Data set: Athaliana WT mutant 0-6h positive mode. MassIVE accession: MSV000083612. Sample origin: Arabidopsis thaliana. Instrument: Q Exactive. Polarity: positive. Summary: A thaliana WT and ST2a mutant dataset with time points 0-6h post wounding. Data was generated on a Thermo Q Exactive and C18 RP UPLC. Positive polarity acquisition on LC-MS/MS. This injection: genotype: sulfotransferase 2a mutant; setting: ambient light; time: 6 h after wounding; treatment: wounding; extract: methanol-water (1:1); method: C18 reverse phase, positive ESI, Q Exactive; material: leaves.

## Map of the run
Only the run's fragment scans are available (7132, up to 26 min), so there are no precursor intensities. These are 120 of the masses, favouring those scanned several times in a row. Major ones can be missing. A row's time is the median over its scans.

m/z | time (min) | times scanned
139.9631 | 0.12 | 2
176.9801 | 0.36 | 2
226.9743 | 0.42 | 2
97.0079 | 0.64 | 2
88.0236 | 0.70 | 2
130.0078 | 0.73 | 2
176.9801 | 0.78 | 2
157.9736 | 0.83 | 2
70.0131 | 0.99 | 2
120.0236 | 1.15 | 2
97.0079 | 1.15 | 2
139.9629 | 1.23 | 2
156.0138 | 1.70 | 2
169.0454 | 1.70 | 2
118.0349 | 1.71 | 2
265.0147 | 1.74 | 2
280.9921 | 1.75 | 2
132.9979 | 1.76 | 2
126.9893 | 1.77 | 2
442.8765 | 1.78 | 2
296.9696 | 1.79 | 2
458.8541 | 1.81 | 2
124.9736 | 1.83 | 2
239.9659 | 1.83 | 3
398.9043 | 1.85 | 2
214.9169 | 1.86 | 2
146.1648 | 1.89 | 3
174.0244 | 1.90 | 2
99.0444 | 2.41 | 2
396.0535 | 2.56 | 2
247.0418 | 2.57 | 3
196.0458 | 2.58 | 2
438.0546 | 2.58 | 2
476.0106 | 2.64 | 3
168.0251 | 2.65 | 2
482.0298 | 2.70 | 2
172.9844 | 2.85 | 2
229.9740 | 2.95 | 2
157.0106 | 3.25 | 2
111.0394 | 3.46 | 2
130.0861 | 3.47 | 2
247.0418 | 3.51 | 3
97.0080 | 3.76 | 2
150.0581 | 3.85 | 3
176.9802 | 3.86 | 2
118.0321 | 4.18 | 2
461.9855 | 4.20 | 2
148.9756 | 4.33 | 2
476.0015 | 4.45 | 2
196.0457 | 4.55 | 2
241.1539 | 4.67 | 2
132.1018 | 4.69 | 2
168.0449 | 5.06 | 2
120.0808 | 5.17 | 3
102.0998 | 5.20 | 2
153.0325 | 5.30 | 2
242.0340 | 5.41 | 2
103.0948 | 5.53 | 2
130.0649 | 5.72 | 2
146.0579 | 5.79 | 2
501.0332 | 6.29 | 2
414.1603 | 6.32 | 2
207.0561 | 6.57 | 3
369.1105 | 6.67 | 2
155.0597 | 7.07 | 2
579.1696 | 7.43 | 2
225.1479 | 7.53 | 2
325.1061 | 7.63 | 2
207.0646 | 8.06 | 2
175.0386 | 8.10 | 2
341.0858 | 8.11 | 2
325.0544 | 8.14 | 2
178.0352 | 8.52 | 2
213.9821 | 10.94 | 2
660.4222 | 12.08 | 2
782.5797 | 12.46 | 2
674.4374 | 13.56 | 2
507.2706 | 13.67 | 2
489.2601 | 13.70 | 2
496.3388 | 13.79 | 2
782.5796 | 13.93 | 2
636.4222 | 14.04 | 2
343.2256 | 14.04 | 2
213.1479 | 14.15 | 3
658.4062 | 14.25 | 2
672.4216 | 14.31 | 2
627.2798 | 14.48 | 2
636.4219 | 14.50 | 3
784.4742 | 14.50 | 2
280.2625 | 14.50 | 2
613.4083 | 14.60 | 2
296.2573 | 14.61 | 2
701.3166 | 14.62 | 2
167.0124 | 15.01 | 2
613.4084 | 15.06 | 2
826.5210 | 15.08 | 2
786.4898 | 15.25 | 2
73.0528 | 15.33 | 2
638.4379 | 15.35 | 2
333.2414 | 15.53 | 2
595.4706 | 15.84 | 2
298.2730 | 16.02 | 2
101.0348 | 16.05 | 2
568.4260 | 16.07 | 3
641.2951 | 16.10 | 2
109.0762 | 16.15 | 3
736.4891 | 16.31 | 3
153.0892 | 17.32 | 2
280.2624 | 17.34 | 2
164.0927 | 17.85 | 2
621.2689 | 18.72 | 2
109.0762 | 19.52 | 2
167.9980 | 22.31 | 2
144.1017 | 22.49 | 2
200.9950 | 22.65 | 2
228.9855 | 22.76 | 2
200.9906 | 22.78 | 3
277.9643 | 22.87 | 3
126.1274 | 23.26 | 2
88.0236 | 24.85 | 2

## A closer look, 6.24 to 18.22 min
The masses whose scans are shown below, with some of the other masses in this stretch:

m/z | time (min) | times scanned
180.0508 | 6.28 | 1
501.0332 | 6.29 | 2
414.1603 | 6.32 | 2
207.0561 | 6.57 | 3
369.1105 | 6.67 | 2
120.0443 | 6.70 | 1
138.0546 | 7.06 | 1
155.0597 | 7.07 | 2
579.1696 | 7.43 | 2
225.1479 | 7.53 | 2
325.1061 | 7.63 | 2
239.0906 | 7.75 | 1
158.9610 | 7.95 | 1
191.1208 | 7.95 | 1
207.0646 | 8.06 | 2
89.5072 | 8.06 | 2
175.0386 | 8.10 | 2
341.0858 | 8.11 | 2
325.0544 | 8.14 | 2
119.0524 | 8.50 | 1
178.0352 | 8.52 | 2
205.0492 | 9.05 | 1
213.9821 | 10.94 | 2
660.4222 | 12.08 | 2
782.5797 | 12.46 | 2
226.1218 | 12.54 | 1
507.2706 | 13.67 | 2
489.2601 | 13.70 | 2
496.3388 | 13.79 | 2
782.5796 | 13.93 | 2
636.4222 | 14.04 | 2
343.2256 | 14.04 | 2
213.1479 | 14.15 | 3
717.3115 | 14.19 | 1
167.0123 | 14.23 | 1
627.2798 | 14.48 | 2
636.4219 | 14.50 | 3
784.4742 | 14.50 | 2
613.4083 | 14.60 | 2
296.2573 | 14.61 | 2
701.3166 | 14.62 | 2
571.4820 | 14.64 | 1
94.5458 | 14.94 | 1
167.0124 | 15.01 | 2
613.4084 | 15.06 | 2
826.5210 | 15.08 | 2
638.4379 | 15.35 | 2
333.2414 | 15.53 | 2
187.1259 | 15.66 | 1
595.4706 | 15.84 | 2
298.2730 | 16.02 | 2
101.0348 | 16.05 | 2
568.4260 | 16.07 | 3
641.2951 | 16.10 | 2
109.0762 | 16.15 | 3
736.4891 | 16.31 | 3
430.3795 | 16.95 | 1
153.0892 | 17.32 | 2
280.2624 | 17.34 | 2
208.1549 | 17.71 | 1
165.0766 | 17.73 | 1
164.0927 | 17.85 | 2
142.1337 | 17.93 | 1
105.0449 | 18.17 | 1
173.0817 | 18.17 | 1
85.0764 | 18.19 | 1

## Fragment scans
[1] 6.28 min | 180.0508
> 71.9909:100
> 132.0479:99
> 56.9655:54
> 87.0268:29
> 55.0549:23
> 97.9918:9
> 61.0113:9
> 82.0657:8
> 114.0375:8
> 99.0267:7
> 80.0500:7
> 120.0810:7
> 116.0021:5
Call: C6H14NOS2+; most likely C6H13NOS2 as [M+H]+. No structure assigned. Confidence 0.95.
Annotated peaks:
- 132.0479 C5H10NOS+
- 114.0375 C5H8NS+
- 99.0267 C5H7S+
- 87.0268 C4H7S+
- 82.0657 C5H8N+
- 80.0500 C5H6N+
- 71.9909 C2H2NS+
- 61.0113 C2H5S+
- 55.0549 C4H7+
Chance of each structure for C6H13NOS2 [M+H]+:
- N-hydroxy-5-methylsulfanylpentanethioamide, CSCCCCC(=S)NO: 0.09
- CSSCCCCC=NO (in silico): 0.04
- other: 0.87

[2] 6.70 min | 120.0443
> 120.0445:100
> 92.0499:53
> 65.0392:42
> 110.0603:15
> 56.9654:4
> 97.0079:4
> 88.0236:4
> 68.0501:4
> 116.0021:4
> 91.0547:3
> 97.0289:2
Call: C7H7NO2, seen as [M+H-H2O]+; assigned to 2-Aminobenzoic acid, Nc1ccccc1C(=O)O. Confidence 0.91.
Annotated peaks:
- 120.0445 precursor
- 92.0499 C6H6N+
- 65.0392 C5H5+
Chance of each structure for C7H7NO2 [M+H-H2O]+:
- 2-Aminobenzoic acid, Nc1ccccc1C(=O)O: 0.91
- other: 0.09

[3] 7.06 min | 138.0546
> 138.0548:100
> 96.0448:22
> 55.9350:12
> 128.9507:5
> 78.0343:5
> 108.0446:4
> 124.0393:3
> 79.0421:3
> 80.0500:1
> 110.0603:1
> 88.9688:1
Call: Level 2: Methyl nicotinate | C7H7NO2 | [M+H]+ | COC(=O)c1cccnc1. Class: Organoheterocyclic compounds / Pyridines and derivatives.
Annotated peaks:
- 138.0548 precursor
- 124.0393 C6H6NO2+
- 110.0603 C6H8NO+
- 108.0446 C6H6NO+
- 96.0448 C5H6NO+
- 80.0500 C5H6N+ from *c1cccnc1
- 79.0421 C5H5N+•
- 78.0343 C5H4N+ from *c1cccnc1

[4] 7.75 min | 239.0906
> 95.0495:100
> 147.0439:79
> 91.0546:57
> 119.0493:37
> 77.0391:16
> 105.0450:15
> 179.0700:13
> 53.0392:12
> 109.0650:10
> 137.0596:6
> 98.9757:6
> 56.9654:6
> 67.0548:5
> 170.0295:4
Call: C12H15O5+; most likely C12H14O5 as [M+H]+. No structure assigned. Confidence 0.98.
Annotated peaks:
- 179.0700 C10H11O3+
- 147.0439 C9H7O2+
- 137.0596 C8H9O2+
- 119.0493 C8H7O+
- 109.0650 C7H9O+
- 95.0495 C6H7O+
- 91.0546 C7H7+
- 77.0391 C6H5+
- 67.0548 C5H7+
- 53.0392 C4H5+

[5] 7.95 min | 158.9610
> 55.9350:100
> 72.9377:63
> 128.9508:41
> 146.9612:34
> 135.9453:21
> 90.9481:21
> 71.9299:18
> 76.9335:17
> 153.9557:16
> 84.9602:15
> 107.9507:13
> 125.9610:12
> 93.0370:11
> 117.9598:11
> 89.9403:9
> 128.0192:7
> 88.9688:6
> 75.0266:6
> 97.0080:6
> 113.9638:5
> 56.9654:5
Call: Reads as inorganic or metal-containing ion. Confidence 0.80.

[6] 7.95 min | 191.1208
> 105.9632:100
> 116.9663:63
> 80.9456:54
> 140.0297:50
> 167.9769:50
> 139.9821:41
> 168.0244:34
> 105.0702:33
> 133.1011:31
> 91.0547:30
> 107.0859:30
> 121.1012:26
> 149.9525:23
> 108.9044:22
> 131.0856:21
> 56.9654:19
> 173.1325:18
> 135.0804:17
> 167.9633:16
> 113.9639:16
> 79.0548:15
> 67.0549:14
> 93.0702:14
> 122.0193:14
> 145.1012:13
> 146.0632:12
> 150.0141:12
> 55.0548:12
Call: Best ion formula, uncertain: C8H19N2OS+. This ion alone may not settle the call. Some main peaks are unassigned, so the spectrum may be mixed.

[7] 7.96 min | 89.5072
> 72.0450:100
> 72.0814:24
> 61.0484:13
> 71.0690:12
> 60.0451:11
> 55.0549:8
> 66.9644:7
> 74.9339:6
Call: No confident match or formula.

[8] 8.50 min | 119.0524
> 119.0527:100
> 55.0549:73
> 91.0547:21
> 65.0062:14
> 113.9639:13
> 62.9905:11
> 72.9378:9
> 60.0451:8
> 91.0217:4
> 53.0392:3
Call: The ion is C5H11OS+. May be an in-source fragment. Confidence 0.94.
Annotated peaks:
- 119.0527 precursor
- 91.0217 C3H7OS+
- 65.0062 CH5OS+
- 62.9905 CH3OS+
- 55.0549 C4H7+
- 53.0392 C4H5+

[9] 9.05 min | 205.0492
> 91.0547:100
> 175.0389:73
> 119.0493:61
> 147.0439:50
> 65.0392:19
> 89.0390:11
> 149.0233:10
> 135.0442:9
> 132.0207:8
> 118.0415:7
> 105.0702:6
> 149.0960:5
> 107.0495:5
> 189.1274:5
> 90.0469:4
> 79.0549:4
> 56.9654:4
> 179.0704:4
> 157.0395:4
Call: [M+H-H2O]+ of C11H10O5; a weak lead is 3-(7-methoxy-2h-1,3-benzodioxol-5-yl)prop-2-enoic acid, COc1cc(C=CC(=O)O)cc2c1OCO2 or something close to it. Confidence 0.50.
Annotated peaks:
- 175.0389 C10H7O3+
- 149.0233 C8H5O3+
- 147.0439 C9H7O2+
- 135.0442 C8H7O2+
- 119.0493 C8H7O+
- 107.0495 C7H7O+
- 105.0702 C8H9+
- 91.0547 C7H7+
- 89.0390 C7H5+
- 65.0392 C5H5+
Chance of each structure for C11H10O5 [M+H-H2O]+:
- 3-(7-methoxy-2h-1,3-benzodioxol-5-yl)prop-2-enoic acid, COc1cc(C=CC(=O)O)cc2c1OCO2: 0.26
- other: 0.74

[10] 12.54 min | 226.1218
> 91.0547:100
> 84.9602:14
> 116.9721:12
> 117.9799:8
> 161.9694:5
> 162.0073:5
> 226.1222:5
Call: The ion is C15H16NO+. Confidence 0.93. Likely class: Benzene and substituted derivatives.
Annotated peaks:
- 226.1222 precursor
- 91.0547 C7H7+

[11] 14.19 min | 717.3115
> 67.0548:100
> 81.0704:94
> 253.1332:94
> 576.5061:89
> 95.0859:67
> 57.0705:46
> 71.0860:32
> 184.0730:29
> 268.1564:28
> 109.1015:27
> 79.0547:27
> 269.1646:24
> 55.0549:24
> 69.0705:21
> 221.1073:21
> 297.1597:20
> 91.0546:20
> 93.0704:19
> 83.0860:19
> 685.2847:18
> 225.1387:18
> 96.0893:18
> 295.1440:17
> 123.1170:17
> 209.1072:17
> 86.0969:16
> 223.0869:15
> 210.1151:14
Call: Low-mass fragments fit 123.1170 C9H15+, 109.1015 C8H13+, 95.0859 C7H11+, 93.0704 C7H9+, 91.0546 C7H7+, 86.0969 C5H12N+, 83.0860 C6H11+, 81.0704 C6H9+, 79.0547 C6H7+, 71.0860 C5H11+, 69.0705 C5H9+, 67.0548 C5H7+, 57.0705 C4H9+, 55.0549 C4H7+. Often a marker: 91.0546 (benzyl or tropylium); isomers are possible.

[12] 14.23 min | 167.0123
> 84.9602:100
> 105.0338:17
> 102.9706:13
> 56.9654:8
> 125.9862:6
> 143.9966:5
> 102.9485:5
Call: Reads as inorganic or metal-containing ion. Confidence 0.80.

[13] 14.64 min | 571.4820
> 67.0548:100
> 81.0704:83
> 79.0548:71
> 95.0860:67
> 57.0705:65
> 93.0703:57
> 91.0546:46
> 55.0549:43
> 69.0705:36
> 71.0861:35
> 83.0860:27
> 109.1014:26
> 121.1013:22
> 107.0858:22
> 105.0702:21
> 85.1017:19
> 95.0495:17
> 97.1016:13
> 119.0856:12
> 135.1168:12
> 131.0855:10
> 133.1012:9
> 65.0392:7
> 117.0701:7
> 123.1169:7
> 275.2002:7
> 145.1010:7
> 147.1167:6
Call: Low-mass fragments fit 147.1167 C11H15+, 145.1010 C11H13+, 135.1168 C10H15+, 133.1012 C10H13+, 131.0855 C10H11+, 123.1169 C9H15+, 121.1013 C9H13+, 119.0856 C9H11+, 117.0701 C9H9+, 109.1014 C8H13+, 107.0858 C8H11+, 105.0702 C8H9+, 97.1016 C7H13+, 95.0860 C7H11+, 95.0495 C6H7O+, 93.0703 C7H9+, 91.0546 C7H7+, 85.1017 C6H13+, 83.0860 C6H11+, 81.0704 C6H9+, 79.0548 C6H7+, 71.0861 C5H11+, 69.0705 C5H9+, 67.0548 C5H7+, 65.0392 C5H5+, 57.0705 C4H9+, 55.0549 C4H7+. Often a marker: 91.0546 (benzyl or tropylium); isomers are possible.

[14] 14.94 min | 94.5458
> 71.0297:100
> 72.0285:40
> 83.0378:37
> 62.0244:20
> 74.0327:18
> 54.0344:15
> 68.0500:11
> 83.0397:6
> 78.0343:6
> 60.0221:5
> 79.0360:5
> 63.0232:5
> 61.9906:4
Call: No confident match or formula.

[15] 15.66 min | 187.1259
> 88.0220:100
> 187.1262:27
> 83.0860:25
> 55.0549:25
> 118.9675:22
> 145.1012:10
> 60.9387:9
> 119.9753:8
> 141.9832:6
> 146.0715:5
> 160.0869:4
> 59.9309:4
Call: [M+H]+ of C9H18N2S; a weak lead is 3-cyclohexyl-1,1-dimethylthiourea, CN(C)C(=S)NC1CCCCC1 or something close to it. Confidence 0.52.
Annotated peaks:
- 187.1262 precursor
- 88.0220 C3H6NS+
- 83.0860 C6H11+
- 55.0549 C4H7+
Chance of each structure for C9H18N2S [M+H]+:
- 3-cyclohexyl-1,1-dimethylthiourea, CN(C)C(=S)NC1CCCCC1: 0.41
- other: 0.59

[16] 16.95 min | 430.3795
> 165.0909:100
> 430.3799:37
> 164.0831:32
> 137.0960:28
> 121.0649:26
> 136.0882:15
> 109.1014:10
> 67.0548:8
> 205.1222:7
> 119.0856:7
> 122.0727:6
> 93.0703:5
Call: Low-mass fragments fit 121.0649 C8H9O+, 119.0856 C9H11+, 109.1014 C8H13+, 67.0548 C5H7+. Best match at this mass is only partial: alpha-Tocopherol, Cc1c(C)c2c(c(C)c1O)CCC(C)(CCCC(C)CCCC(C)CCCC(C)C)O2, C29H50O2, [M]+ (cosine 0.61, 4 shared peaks).

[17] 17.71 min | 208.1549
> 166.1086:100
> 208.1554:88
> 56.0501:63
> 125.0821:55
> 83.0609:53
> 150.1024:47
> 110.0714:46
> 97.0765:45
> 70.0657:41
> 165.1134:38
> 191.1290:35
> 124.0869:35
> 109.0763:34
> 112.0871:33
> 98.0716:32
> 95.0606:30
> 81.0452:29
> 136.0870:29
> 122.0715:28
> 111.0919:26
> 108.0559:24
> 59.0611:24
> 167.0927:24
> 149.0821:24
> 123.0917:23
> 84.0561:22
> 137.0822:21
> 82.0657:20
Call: The ion is C10H18N5+. Confidence 0.93.
Annotated peaks:
- 208.1554 precursor
- 191.1290 C10H15N4+
- 166.1086 C7H12N5+
- 165.1134 C8H13N4+
- 150.1024 C8H12N3+
- 149.0821 C7H9N4+
- 137.0822 C6H9N4+
- 136.0870 C7H10N3+
- 125.0821 C5H9N4+
- 124.0869 C6H10N3+
- 123.0917 C7H11N2+
- 122.0715 C6H8N3+
- 112.0871 C5H10N3+
- 111.0919 C6H11N2+
- 110.0714 C5H8N3+
- 109.0763 C6H9N2+
- 108.0559 C5H6N3+
- 98.0716 C4H8N3+
- 97.0765 C5H9N2+
- 95.0606 C5H7N2+
- 84.0561 C3H6N3+
- 83.0609 C4H7N2+
- 82.0657 C5H8N+
- 81.0452 C4H5N2+
- 70.0657 C4H8N+
- 59.0611 C2H7N2+
- 56.0501 C3H6N+

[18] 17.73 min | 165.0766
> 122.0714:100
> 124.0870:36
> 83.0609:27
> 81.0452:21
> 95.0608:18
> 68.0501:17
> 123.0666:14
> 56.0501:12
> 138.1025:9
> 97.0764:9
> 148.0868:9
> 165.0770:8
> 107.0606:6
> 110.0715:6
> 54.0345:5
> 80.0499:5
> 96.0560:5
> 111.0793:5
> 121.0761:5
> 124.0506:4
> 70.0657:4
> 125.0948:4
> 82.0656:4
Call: The ion is C7H9N4O+. Confidence 0.99.
Annotated peaks:
- 165.0770 precursor
- 124.0506 C5H6N3O+
- 123.0666 C5H7N4+
- 122.0714 C6H8N3+
- 110.0715 C5H8N3+
- 107.0606 C6H7N2+
- 97.0764 C5H9N2+
- 96.0560 C4H6N3+
- 95.0608 C5H7N2+
- 83.0609 C4H7N2+
- 82.0656 C5H8N+
- 81.0452 C4H5N2+
- 80.0499 C5H6N+
- 70.0657 C4H8N+
- 68.0501 C4H6N+
- 56.0501 C3H6N+
- 54.0345 C3H4N+

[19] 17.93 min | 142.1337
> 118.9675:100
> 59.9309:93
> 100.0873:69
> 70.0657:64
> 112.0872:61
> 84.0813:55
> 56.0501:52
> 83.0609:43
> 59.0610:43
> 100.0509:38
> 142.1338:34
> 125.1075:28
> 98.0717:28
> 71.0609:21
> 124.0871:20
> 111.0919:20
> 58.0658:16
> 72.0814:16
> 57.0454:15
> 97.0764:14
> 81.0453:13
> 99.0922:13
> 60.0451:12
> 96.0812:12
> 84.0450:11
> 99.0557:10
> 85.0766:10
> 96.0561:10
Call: The ion is C7H16N3+. Confidence 0.99.
Annotated peaks:
- 142.1338 precursor
- 125.1075 C7H13N2+
- 112.0872 C5H10N3+
- 111.0919 C6H11N2+
- 100.0873 C4H10N3+
- 99.0922 C5H11N2+
- 98.0717 C4H8N3+
- 97.0764 C5H9N2+
- 96.0812 C6H10N+
- 85.0766 C4H9N2+
- 84.0813 C5H10N+
- 83.0609 C4H7N2+
- 72.0814 C4H10N+
- 71.0609 C3H7N2+
- 70.0657 C4H8N+
- 59.0610 C2H7N2+
- 58.0658 C3H8N+
- 57.0454 C2H5N2+
- 56.0501 C3H6N+

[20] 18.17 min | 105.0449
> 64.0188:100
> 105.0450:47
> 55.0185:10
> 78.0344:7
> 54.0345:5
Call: The ion is C6H5N2+. May be an in-source fragment. Confidence 0.94.
Annotated peaks:
- 105.0450 precursor
- 78.0344 C5H4N+
- 64.0188 C4H2N+

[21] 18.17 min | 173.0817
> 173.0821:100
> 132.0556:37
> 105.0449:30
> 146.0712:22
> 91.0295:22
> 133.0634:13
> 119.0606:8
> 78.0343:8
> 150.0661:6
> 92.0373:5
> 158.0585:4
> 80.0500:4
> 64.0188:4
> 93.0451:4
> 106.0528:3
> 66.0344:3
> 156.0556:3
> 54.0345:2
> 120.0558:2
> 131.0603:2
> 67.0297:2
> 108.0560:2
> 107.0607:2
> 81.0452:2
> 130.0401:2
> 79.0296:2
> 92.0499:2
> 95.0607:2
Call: The ion is C9H9N4+. Confidence 0.96.
Annotated peaks:
- 173.0821 precursor
- 158.0585 C8H6N4+•
- 156.0556 C9H6N3+
- 146.0712 C8H8N3+
- 133.0634 C7H7N3+•
- 132.0556 C7H6N3+
- 131.0603 C8H7N2+
- 130.0401 C7H4N3+
- 120.0558 C6H6N3+
- 119.0606 C7H7N2+
- 108.0560 C5H6N3+
- 107.0607 C6H7N2+
- 105.0449 C6H5N2+
- 95.0607 C5H7N2+
- 93.0451 C5H5N2+
- 92.0499 C6H6N+
- 92.0373 C5H4N2+•
- 91.0295 C5H3N2+
- 81.0452 C4H5N2+
- 80.0500 C5H6N+
- 79.0296 C4H3N2+
- 78.0343 C5H4N+
- 67.0297 C3H3N2+
- 66.0344 C4H4N+
- 64.0188 C4H2N+
- 54.0345 C3H4N+

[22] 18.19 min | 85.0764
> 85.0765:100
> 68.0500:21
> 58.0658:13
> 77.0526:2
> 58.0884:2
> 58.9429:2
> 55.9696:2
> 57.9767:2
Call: The ion is C4H9N2+. Confidence 0.91.
Annotated peaks:
- 85.0765 precursor
- 68.0500 C4H6N+
- 58.0658 C3H8N+

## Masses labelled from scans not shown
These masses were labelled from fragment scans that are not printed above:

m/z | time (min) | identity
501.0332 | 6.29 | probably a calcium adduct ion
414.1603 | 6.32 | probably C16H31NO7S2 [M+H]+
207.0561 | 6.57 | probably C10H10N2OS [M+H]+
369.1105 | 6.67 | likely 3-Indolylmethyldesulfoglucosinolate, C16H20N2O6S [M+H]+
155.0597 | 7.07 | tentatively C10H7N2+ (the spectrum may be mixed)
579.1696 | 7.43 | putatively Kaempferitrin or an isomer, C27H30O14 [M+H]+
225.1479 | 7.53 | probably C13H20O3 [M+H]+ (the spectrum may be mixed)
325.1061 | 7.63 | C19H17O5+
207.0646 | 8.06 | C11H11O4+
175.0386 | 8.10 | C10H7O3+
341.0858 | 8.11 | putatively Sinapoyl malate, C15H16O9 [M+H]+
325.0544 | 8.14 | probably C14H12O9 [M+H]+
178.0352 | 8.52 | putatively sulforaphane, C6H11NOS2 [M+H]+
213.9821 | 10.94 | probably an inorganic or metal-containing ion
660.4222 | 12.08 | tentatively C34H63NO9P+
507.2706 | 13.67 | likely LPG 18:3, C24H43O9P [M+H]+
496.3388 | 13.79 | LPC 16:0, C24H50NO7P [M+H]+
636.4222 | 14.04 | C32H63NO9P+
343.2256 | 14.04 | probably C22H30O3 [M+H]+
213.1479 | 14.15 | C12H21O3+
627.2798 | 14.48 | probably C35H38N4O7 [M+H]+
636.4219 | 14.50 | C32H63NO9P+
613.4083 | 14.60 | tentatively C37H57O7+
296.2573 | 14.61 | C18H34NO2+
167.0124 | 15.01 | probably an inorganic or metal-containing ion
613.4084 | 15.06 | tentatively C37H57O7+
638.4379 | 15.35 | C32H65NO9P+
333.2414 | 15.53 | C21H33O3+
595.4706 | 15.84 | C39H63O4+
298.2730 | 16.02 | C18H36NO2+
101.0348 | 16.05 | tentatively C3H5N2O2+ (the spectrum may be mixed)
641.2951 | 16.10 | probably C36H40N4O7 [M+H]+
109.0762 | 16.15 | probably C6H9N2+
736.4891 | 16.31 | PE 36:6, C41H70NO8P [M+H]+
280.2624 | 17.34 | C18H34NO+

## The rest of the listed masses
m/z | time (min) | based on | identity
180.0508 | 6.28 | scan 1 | probably C6H13NOS2 [M+H]+
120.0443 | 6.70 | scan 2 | 2-Aminobenzoic acid, C7H7NO2 [M+H-H2O]+
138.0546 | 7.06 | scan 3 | putatively Methyl nicotinate, C7H7NO2 [M+H]+
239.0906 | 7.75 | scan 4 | probably C12H14O5 [M+H]+
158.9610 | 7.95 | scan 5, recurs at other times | probably an inorganic or metal-containing ion (perhaps background, or a peak's tail)
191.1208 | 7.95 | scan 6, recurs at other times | tentatively C8H19N2OS+ (the spectrum may be mixed) (perhaps background, or a peak's tail)
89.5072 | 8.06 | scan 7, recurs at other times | no label (perhaps background, or a peak's tail)
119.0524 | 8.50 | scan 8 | probably C5H11OS+
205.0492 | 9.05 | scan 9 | tentatively 3-(7-methoxy-2h-1,3-benzodioxol-5-yl)prop-2-enoic acid or an isomer, C11H10O5 [M+H-H2O]+
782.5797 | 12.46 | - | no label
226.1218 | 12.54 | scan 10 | C15H16NO+
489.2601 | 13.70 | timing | probably [M+H-H2O]+ of the molecule that gives 507.2706 (likely LPG 18:3)
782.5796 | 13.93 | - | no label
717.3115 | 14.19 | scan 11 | no label
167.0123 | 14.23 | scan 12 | probably an inorganic or metal-containing ion
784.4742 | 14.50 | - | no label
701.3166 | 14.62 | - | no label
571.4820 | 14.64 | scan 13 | no label
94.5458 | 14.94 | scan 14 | no label
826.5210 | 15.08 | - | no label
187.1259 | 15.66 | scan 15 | tentatively 3-cyclohexyl-1,1-dimethylthiourea or an isomer, C9H18N2S [M+H]+
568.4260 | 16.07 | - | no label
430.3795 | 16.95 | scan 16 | no label
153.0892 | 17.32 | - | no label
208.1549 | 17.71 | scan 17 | C10H18N5+
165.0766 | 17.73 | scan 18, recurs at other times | C7H9N4O+ (perhaps background, or a peak's tail)
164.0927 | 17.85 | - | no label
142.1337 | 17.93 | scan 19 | C7H16N3+
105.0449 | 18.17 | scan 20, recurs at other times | probably C6H5N2+ (perhaps background, or a peak's tail)
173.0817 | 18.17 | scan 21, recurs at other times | C9H9N4+ (perhaps background, or a peak's tail)
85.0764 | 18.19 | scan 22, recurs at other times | C4H9N2+ (perhaps background, or a peak's tail)

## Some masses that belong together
- At 13.67 min, 2 masses probably come from one molecule, likely LPG 18:3 (C24H43O9P): 507.2706 [M+H]+ and 489.2601 [M+H-H2O]+.